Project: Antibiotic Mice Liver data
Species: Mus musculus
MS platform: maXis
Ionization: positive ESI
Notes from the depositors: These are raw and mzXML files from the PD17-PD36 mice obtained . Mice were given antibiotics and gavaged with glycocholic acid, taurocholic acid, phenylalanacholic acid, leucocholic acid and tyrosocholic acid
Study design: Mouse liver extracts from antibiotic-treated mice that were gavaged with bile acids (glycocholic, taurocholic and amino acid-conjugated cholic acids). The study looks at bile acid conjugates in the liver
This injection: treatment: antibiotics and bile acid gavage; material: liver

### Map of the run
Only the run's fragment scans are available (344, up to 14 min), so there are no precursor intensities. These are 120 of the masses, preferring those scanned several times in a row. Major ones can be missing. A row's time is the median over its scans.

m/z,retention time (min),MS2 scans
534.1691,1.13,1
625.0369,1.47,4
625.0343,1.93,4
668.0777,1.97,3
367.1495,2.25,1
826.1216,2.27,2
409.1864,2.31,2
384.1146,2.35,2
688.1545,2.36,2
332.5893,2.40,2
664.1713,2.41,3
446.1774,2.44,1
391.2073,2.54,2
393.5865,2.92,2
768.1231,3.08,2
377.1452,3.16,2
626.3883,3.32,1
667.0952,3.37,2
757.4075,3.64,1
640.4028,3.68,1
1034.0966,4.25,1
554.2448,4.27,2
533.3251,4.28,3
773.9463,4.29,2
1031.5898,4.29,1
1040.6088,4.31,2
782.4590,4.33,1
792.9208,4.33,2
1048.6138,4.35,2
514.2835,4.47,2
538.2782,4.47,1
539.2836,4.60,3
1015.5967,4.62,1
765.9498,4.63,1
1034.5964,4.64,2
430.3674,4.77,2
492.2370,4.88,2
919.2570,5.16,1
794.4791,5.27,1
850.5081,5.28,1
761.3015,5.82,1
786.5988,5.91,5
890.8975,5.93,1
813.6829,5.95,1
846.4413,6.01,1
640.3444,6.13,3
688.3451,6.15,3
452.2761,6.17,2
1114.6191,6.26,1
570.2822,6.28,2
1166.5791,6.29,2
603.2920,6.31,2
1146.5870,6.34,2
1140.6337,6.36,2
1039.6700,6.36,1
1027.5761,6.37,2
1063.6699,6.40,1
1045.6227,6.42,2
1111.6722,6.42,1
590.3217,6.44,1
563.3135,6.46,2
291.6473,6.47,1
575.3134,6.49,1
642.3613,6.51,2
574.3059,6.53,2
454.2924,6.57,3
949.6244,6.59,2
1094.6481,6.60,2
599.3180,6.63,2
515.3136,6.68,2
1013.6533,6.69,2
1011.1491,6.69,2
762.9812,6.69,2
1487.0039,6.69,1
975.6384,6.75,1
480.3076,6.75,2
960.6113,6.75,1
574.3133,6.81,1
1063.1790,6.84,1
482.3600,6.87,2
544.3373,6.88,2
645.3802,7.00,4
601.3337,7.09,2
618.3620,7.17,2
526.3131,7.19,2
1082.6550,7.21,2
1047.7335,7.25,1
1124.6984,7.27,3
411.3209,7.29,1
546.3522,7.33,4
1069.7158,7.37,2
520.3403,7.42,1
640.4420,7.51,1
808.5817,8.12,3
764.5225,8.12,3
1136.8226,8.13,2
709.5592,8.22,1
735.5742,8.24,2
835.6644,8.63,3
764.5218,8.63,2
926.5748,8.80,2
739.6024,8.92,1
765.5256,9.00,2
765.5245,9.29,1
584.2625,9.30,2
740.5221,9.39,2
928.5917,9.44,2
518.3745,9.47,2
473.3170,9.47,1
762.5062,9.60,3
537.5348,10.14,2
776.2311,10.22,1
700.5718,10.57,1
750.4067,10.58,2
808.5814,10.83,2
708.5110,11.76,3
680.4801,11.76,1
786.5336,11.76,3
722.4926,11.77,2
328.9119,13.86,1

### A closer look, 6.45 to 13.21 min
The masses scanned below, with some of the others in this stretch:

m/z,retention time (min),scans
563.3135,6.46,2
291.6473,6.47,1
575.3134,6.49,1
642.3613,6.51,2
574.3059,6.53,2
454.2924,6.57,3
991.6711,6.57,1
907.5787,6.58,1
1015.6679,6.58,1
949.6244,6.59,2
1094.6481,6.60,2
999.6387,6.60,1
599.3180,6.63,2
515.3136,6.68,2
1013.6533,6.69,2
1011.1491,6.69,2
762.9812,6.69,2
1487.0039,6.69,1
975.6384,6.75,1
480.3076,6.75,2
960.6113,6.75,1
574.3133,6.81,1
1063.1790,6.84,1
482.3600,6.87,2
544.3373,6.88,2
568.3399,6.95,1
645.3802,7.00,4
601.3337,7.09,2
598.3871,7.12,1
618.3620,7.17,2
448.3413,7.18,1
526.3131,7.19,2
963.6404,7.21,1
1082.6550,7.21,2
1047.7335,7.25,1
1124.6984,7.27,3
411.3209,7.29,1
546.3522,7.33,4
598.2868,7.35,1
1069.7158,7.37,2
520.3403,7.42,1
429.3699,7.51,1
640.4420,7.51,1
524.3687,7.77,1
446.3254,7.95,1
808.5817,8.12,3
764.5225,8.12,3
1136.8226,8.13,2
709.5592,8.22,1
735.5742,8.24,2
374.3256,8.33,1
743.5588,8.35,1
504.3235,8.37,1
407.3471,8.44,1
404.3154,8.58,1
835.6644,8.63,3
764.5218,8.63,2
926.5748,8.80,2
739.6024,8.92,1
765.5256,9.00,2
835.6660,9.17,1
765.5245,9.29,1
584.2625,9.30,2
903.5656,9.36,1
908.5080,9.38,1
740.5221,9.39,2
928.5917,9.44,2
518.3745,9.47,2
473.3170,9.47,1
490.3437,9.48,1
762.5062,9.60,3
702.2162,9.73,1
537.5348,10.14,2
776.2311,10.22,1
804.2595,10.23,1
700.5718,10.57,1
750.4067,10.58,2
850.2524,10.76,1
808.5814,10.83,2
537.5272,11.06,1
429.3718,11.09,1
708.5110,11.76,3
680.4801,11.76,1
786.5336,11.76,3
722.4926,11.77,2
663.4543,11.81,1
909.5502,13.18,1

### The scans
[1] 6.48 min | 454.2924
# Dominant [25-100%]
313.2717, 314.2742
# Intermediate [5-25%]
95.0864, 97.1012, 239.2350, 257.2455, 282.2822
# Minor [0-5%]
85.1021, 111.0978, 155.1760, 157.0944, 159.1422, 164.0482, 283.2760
Lipid: LPE 16:0 (C21H44NO7P, [M+H]+).
Peak assignments:
- 313.2717: C19H37O3+
- 257.2455: C16H33O2+
- 97.1012: C7H13+

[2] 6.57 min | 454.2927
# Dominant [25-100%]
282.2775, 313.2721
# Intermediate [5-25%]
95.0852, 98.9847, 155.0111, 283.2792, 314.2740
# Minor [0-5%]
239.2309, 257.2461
Fragments are those of a lysophosphatidylethanolamine. Mass fits LPE 16:0, C21H44NO7P, as [M+H]+. Branching and the place of the chain on the backbone are not determined.
Peak assignments:
- 313.2721: C19H37O3+
- 282.2775: C18H36NO+
- 98.9847: H4O4P+
- 95.0852: C7H11+

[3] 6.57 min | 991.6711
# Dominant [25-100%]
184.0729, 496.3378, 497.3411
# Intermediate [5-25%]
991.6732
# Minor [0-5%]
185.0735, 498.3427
The ion is C48H101N2O14P2+. Confidence 0.98. Class: Glycerophospholipids.
Peak assignments:
- 991.6732: precursor
- 496.3378: C24H51NO7P+

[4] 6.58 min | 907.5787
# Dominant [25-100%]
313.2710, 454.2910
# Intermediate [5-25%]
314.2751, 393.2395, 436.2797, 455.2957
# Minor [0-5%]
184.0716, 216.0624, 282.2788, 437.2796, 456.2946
Appears at about the same time as scan 1, and the two masses fit one molecule, C21H44NO7P, as [M+H]+ there and [2M+H]+ here. So this ion is probably C42H89N2O14P2+.
Peak assignments:
- 454.2910: C21H45NO7P+
- 436.2797: C21H43NO6P+

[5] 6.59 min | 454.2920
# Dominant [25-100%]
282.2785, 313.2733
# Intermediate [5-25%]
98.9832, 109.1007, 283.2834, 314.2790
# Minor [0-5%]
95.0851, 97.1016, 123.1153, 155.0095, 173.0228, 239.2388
Lipid: LPE 16:0 (C21H44NO7P, [M+H]+). The spectrum gives chain length, not branching or attachment site.
Peak assignments:
- 313.2733: C19H37O3+
- 282.2785: C18H36NO+
- 155.0095: C3H8O5P+
- 109.1007: C8H13+
- 98.9832: H4O4P+
- 95.0851: C7H11+

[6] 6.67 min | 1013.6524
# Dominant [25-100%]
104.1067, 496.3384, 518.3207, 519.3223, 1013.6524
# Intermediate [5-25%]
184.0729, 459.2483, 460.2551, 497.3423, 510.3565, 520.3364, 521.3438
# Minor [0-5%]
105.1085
The ion is C48H100N2NaO14P2+. Confidence 0.99. Class: Glycerophospholipids.
Peak assignments:
- 1013.6524: precursor
- 104.1067: C5H14NO+

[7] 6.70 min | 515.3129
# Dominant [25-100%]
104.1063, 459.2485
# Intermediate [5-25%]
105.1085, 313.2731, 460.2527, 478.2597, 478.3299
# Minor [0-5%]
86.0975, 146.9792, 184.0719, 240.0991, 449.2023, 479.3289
Precursor loses C4H8 to 459.2485. Fragments with one fitting formula: 104.1063 C5H14NO+. Commonly read as 104.1063 (choline), though other structures fit. No formula scored well. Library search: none.

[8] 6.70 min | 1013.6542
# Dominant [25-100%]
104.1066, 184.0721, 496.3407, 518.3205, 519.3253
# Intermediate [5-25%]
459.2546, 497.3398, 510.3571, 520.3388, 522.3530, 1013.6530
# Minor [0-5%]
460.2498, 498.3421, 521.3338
The ion is C48H100N2NaO14P2+. Confidence 0.99. Class: Glycerophospholipids.
Peak assignments:
- 1013.6530: precursor
- 104.1066: C5H14NO+

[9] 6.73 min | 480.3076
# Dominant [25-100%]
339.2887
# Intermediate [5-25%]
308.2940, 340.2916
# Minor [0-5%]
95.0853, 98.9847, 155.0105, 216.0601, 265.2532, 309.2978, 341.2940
[M+H]+ of LPE 18:1, C23H46NO7P (rule-based lipid annotation).
Peak assignments:
- 339.2887: C21H39O3+
- 308.2940: C20H38NO+
- 155.0105: C3H8O5P+
- 98.9847: H4O4P+

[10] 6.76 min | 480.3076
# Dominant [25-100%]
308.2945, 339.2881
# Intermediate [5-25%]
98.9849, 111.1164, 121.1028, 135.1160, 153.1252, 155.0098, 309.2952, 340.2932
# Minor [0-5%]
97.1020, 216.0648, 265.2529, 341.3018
[M+H]+ of LPE 18:1, C23H46NO7P (rule-based lipid annotation). Double-bond position and branching are not determined.
Peak assignments:
- 339.2881: C21H39O3+
- 308.2945: C20H38NO+
- 265.2529: C18H33O+
- 155.0098: C3H8O5P+
- 135.1160: C10H15+
- 111.1164: C8H15+

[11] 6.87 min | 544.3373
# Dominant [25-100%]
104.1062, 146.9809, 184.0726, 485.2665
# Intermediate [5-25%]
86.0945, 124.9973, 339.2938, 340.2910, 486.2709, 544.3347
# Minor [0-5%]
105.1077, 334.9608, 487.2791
The ion is C26H52NNaO7P+. Confidence 1.00. Class: Glycerophospholipids.
Peak assignments:
- 544.3347: precursor
- 487.2791: C23H45NaO7P+ loss of C3H7N
- 146.9809: C2H5NaO4P+
- 104.1062: C5H14NO+

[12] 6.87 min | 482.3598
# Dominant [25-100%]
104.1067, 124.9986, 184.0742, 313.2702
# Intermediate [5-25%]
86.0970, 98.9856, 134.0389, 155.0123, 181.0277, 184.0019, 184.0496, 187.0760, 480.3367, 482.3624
Likely the lipid LPC O-16:0 (C24H52NO6P, [M+H]+).

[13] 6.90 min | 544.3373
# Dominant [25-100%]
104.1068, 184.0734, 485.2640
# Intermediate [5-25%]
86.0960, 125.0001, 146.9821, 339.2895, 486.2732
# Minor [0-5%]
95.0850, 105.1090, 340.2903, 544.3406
The ion is C26H52NNaO7P+. Confidence 1.00. Class: Glycerophospholipids.
Peak assignments:
- 544.3406: precursor
- 485.2640: C23H43NaO7P+ loss of C3H9N
- 339.2895: C21H39O3+
- 146.9821: C2H5NaO4P+
- 104.1068: C5H14NO+
- 86.0960: C5H12N+

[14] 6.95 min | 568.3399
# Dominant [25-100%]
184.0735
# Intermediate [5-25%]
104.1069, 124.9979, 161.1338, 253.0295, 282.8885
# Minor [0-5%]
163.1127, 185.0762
LPC 22:6, C30H50NO7P, [M+H]+; lysophosphatidylcholine by its class-specific fragments. Double-bond position and branching are not determined.
Peak assignments:
- 104.1069: C5H14NO+

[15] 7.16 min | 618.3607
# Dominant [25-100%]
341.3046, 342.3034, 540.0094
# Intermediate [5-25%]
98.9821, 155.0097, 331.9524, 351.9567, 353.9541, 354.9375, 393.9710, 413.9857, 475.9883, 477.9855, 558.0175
Likely the lipid LPI 18:0 (C27H53O12P, [M+NH4]+). Some main peaks are unassigned, so the spectrum may be mixed.

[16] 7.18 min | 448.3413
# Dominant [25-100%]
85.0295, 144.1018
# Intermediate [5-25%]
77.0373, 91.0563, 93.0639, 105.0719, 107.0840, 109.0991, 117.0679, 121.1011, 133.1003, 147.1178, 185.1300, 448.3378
The ion is C27H46NO4+.

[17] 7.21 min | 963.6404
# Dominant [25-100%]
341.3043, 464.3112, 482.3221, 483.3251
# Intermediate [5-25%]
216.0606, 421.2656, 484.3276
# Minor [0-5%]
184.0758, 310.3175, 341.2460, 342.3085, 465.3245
The ion is C46H97N2O14P2+. Confidence 0.95. Class: Glycerophospholipids.
Peak assignments:
- 482.3221: C23H49NO7P+
- 464.3112: C23H47NO6P+
- 341.3043: C21H41O3+

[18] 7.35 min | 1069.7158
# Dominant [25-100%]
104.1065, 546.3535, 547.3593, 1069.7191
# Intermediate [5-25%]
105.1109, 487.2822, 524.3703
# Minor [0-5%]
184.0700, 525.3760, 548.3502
The ion is C52H108N2NaO14P2+. Some main peaks are unassigned, so the spectrum may be mixed.

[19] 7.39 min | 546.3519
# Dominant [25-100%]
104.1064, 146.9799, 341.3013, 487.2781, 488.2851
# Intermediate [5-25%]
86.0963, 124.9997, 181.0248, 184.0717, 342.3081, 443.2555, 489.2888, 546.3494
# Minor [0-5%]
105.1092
C26H54NO7P, [M+Na]+: LPC 18:0 or an isomer (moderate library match). The spectrum gives chain length, not branching or attachment site. Belongs to lysophosphatidylcholine.
Peak assignments:
- 546.3494: precursor
- 487.2781: C23H45NaO7P+ loss of C3H9N
- 104.1064: C5H14NO+
- 86.0963: C5H12N+

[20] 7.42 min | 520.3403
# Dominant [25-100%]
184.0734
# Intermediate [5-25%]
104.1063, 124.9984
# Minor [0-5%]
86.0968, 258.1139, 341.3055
lysophosphatidylcholine; LPC 18:2; C26H50NO7P; [M+H]+. The chain is known only by its carbons and double bonds.
Peak assignments:
- 124.9984: C2H6O4P+
- 104.1063: C5H14NO+

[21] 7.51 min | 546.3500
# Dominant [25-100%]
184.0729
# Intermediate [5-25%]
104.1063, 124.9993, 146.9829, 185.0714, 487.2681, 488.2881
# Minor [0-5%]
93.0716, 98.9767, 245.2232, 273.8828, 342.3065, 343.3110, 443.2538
The ion is C26H54NNaO7P+. Confidence 0.98. Class: Glycerophospholipids.
Peak assignments:
- 146.9829: C4H4O4P+
- 104.1063: C5H14NO+

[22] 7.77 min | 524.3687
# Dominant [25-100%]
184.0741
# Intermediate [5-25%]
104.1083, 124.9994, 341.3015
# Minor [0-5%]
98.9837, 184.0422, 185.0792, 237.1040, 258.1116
Best ion formula, uncertain: C26H55NO7P+. This scan alone may not settle the call. Confidence 0.62.
Peak assignments:
- 124.9994: C2H6O4P+

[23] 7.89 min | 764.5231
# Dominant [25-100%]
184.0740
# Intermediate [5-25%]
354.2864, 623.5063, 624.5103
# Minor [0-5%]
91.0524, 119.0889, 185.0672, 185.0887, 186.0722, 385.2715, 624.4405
Level 4: C43H75NO8P+.
Peak assignments:
- 624.5103: C37H71NO4P+

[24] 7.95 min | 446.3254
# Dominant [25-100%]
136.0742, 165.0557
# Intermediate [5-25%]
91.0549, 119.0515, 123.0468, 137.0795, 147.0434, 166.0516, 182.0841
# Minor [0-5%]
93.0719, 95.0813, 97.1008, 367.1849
Best ion formula, uncertain: C27H44NO4+. The call may need more than this one scan.

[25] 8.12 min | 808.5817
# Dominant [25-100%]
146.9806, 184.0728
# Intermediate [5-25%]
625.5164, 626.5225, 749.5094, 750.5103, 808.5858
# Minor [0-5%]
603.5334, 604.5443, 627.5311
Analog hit: PC 36:1 | [M+Na]+ | delta -2.0157 | -H2. Formula C44H84NO8P, [M+Na]+. The scaffold is a hypothesis.
Peak assignments:
- 808.5858: precursor
- 749.5094: C41H75NaO8P+ loss of C3H9N
- 603.5334: C39H71O4+
- 146.9806: C2H5NaO4P+

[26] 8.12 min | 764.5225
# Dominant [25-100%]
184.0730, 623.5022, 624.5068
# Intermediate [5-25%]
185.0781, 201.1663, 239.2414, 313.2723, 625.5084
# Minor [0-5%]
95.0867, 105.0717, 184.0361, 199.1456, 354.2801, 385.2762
The ion is C43H75NO8P+. Confidence 0.99. Class: Glycerophospholipids.
Peak assignments:
- 623.5022: C41H67O4+
- 313.2723: C19H37O3+

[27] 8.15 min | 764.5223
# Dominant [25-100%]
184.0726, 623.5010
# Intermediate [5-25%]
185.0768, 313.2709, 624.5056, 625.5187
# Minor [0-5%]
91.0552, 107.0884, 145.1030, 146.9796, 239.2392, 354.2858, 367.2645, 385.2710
The ion is C43H75NO8P+. Confidence 0.99. Class: Glycerophospholipids.
Peak assignments:
- 625.5187: C41H69O4+
- 623.5010: C41H67O4+

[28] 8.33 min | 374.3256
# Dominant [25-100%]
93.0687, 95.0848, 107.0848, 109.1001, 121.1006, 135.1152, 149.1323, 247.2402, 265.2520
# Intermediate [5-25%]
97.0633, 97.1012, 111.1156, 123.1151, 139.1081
Likely the lipid MG 18:1 (C21H40O4, [M+NH4]+). Confidence 0.82.
Peak assignments:
- 265.2520: C18H33O+
- 247.2402: C18H31+
- 149.1323: C11H17+
- 121.1006: C9H13+
- 111.1156: C8H15+
- 109.1001: C8H13+
- 107.0848: C8H11+
- 97.1012: C7H13+
- 95.0848: C7H11+
- 93.0687: C7H9+

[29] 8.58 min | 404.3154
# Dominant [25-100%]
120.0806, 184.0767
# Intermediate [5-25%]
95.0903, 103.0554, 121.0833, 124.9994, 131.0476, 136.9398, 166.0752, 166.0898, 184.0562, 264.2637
Fragments with one fitting formula: 120.0806 C8H10N+. Commonly read as 120.0806 (phenylalanine immonium), though other structures fit. No formula scored well. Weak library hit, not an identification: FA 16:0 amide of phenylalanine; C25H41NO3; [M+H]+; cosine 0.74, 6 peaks.

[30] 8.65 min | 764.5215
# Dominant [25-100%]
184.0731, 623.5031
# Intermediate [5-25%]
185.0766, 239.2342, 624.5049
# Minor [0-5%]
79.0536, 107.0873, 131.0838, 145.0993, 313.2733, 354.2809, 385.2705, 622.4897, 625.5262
The ion is C43H75NO8P+. Confidence 0.99. Class: Glycerophospholipids.
Peak assignments:
- 623.5031: C41H67O4+
- 385.2705: C18H42O6P+
- 79.0536: C6H7+

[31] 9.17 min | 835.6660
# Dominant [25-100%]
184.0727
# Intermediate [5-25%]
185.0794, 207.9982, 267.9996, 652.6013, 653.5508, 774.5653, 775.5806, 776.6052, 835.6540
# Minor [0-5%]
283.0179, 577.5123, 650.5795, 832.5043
Likely the lipid SM 44:5;O2 (C49H91N2O6P, [M+H]+). Confidence 0.76.
Peak assignments:
- 652.6013: C44H78NO2+

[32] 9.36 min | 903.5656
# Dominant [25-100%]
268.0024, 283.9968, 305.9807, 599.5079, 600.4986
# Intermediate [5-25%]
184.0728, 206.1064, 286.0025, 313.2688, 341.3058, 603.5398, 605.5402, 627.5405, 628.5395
No formula scored well. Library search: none.

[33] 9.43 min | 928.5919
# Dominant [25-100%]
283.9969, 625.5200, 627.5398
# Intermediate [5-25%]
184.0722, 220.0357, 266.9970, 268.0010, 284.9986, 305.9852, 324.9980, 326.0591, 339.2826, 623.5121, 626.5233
Best ion formula, uncertain: C49H87NO13P+. Confidence 0.61.
Peak assignments:
- 626.5233: C37H73NO4P+
- 623.5121: C38H72O4P+
- 305.9852: C5H9NO12P+
- 220.0357: C7H11NO5P+

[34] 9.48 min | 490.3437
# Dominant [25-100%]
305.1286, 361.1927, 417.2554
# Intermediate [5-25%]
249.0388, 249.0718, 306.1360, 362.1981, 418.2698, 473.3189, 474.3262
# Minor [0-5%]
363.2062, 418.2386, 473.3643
Best ion formula, uncertain: C29H49NO3P+. Confidence 0.52.
Peak assignments:
- 417.2554: C25H38O3P+ loss of C4H11N
- 363.2062: C21H32O3P+
- 361.1927: C21H30O3P+
- 305.1286: C17H22O3P+
Chance of each structure for C29H45O3P [M+NH4]+:
- 0.24 CC(C)(C)c1ccc(OP(C)(=O)Oc2ccc(C(C)(C)C)cc2C(C)(C)C)c(C(C)(C)C)c1
- 0.07 bis(2,4-ditert-butylphenyl) methyl phosphite, COP(Oc1ccc(C(C)(C)C)cc1C(C)(C)C)Oc1ccc(C(C)(C)C)cc1C(C)(C)C
- 0.69 something else

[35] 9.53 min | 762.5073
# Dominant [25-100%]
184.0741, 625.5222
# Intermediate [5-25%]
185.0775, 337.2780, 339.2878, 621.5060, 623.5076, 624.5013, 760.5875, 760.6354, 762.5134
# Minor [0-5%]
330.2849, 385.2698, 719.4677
The ion is best explained as C43H73NO8P+.
Peak assignments:
- 762.5134: precursor
- 339.2878: C21H39O3+

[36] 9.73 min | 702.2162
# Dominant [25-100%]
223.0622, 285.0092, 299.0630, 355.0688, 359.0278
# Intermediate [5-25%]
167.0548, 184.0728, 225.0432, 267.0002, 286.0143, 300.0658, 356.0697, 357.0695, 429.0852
Likely siloxane background ion. Confidence 0.95.

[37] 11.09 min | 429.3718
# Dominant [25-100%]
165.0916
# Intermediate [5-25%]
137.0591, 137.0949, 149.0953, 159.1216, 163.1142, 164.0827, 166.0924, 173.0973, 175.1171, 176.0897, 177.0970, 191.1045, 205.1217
The ion is C29H49O2+.

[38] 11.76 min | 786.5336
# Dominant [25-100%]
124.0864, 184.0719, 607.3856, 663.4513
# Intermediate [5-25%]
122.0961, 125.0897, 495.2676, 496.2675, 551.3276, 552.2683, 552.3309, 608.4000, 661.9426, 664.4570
Fragments with one fitting formula: 124.0864 C6H10N3+, 122.0961 C8H12N+. No formula scored well. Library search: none.

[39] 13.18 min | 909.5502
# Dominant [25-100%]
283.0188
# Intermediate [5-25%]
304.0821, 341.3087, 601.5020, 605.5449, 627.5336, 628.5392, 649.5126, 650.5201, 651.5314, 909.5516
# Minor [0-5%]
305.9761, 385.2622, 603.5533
A weak lead: PI 38:4, C47H83O13P, [M+Na]+. Confidence 0.51.
Peak assignments:
- 909.5516: precursor
- 627.5336: C41H71O4+
- 605.5449: C37H74NaO4+
- 603.5533: C36H75O6+
- 601.5020: C35H69O7+
- 283.0188: C6H13NaO9P+

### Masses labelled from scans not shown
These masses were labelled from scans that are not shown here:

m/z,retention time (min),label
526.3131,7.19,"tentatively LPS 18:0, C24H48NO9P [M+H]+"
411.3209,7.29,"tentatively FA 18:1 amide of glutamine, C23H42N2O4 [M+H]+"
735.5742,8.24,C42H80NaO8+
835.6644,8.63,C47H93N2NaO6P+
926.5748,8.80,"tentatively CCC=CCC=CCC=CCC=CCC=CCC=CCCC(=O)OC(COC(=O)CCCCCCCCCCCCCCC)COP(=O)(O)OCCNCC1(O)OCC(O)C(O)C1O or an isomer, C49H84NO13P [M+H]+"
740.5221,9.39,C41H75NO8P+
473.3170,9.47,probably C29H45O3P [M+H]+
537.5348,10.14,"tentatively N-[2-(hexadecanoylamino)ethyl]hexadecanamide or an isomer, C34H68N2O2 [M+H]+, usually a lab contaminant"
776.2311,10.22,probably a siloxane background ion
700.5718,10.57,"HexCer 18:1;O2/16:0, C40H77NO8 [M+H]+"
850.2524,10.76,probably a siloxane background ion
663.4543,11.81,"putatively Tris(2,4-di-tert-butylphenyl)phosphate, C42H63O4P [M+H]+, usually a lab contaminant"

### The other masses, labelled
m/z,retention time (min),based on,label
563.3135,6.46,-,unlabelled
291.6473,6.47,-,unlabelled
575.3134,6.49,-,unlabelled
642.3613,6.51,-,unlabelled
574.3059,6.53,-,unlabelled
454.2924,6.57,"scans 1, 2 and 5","LPE 16:0, C21H44NO7P [M+H]+"
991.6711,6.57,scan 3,C48H101N2O14P2+
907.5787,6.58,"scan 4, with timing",probably [2M+H]+ of the molecule that gives 454.2924 (LPE 16:0)
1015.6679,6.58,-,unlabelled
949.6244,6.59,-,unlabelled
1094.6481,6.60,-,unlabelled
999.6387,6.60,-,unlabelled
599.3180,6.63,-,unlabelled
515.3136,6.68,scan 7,unlabelled
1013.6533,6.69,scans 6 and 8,C48H100N2NaO14P2+
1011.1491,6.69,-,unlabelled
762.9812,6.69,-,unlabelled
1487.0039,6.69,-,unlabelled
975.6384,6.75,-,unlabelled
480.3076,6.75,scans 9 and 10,"LPE 18:1, C23H46NO7P [M+H]+"
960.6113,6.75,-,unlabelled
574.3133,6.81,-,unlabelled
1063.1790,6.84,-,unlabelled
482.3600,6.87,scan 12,"likely LPC O-16:0, C24H52NO6P [M+H]+"
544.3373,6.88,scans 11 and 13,C26H52NNaO7P+
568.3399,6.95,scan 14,"LPC 22:6, C30H50NO7P [M+H]+"
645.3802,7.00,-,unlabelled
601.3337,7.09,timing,probably [M+H]+ of the molecule that gives 618.3620 (likely LPI 18:0)
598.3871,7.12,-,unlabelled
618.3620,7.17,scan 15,"likely LPI 18:0, C27H53O12P [M+NH4]+ (the spectrum may be mixed)"
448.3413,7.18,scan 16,probably C27H46NO4+
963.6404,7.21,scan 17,C46H97N2O14P2+
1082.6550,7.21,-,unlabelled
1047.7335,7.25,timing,probably [2M+H]+ of the molecule that gives 546.3522 (tentatively LPC 18:0 or an isomer)
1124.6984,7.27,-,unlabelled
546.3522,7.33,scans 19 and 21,"tentatively LPC 18:0 or an isomer, C26H54NO7P [M+Na]+"
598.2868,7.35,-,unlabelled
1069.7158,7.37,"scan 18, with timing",probably [2M+Na]+ of the molecule that gives 546.3522 (tentatively LPC 18:0 or an isomer)
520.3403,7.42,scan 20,"LPC 18:2, C26H50NO7P [M+H]+"
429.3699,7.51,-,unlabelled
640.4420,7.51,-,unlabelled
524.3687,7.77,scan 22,tentatively C26H55NO7P+
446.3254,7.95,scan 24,tentatively C27H44NO4+
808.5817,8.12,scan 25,probably C44H84NO8P [M+Na]+
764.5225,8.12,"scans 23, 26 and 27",C43H75NO8P+
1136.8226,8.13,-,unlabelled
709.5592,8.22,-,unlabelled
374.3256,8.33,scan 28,"likely MG 18:1, C21H40O4 [M+NH4]+"
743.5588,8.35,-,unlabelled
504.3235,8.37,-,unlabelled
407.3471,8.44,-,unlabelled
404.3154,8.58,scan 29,unlabelled
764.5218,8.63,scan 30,C43H75NO8P+
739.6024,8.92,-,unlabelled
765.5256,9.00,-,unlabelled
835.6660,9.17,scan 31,"likely SM 44:5;O2, C49H91N2O6P [M+H]+"
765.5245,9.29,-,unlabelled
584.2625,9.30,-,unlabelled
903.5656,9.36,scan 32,unlabelled
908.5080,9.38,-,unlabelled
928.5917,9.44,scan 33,tentatively C49H87NO13P+
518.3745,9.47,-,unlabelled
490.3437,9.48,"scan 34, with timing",probably [M+NH4]+ of the molecule that gives 473.3170 (C29H45O3P)
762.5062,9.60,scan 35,C43H73NO8P+
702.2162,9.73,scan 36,probably a siloxane background ion
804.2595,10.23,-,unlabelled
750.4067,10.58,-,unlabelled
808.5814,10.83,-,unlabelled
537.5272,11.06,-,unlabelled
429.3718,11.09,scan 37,probably C29H49O2+
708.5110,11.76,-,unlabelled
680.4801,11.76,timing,"probably [M+NH4]+ of the molecule that gives 663.4543 (putatively Tris(2,4-di-tert-butylphenyl)phosphate), usually a lab contaminant"
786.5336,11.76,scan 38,unlabelled
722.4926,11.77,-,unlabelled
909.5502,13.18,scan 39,"tentatively PI 38:4, C47H83O13P [M+Na]+"

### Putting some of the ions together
- At 6.57 min, 2 masses probably come from one molecule, LPE 16:0 (C21H44NO7P): 454.2924 [M+H]+ and 907.5787 [2M+H]+.
- At 7.17 min, 2 masses probably come from one molecule, likely LPI 18:0 (C27H53O12P): 618.3620 [M+NH4]+ and 601.3337 [M+H]+.
- At 7.33 min, 3 masses probably come from one molecule, tentatively LPC 18:0 or an isomer (C26H54NO7P): 546.3522 [M+Na]+, 1047.7335 [2M+H]+ and 1069.7158 [2M+Na]+.
- At 9.47 min, 2 masses probably come from one molecule, C29H45O3P: 473.3170 [M+H]+ and 490.3437 [M+NH4]+.
- At 11.81 min, 2 masses probably come from one molecule, putatively Tris(2,4-di-tert-butylphenyl)phosphate (C42H63O4P), usually a lab contaminant: 663.4543 [M+H]+ and 680.4801 [M+NH4]+.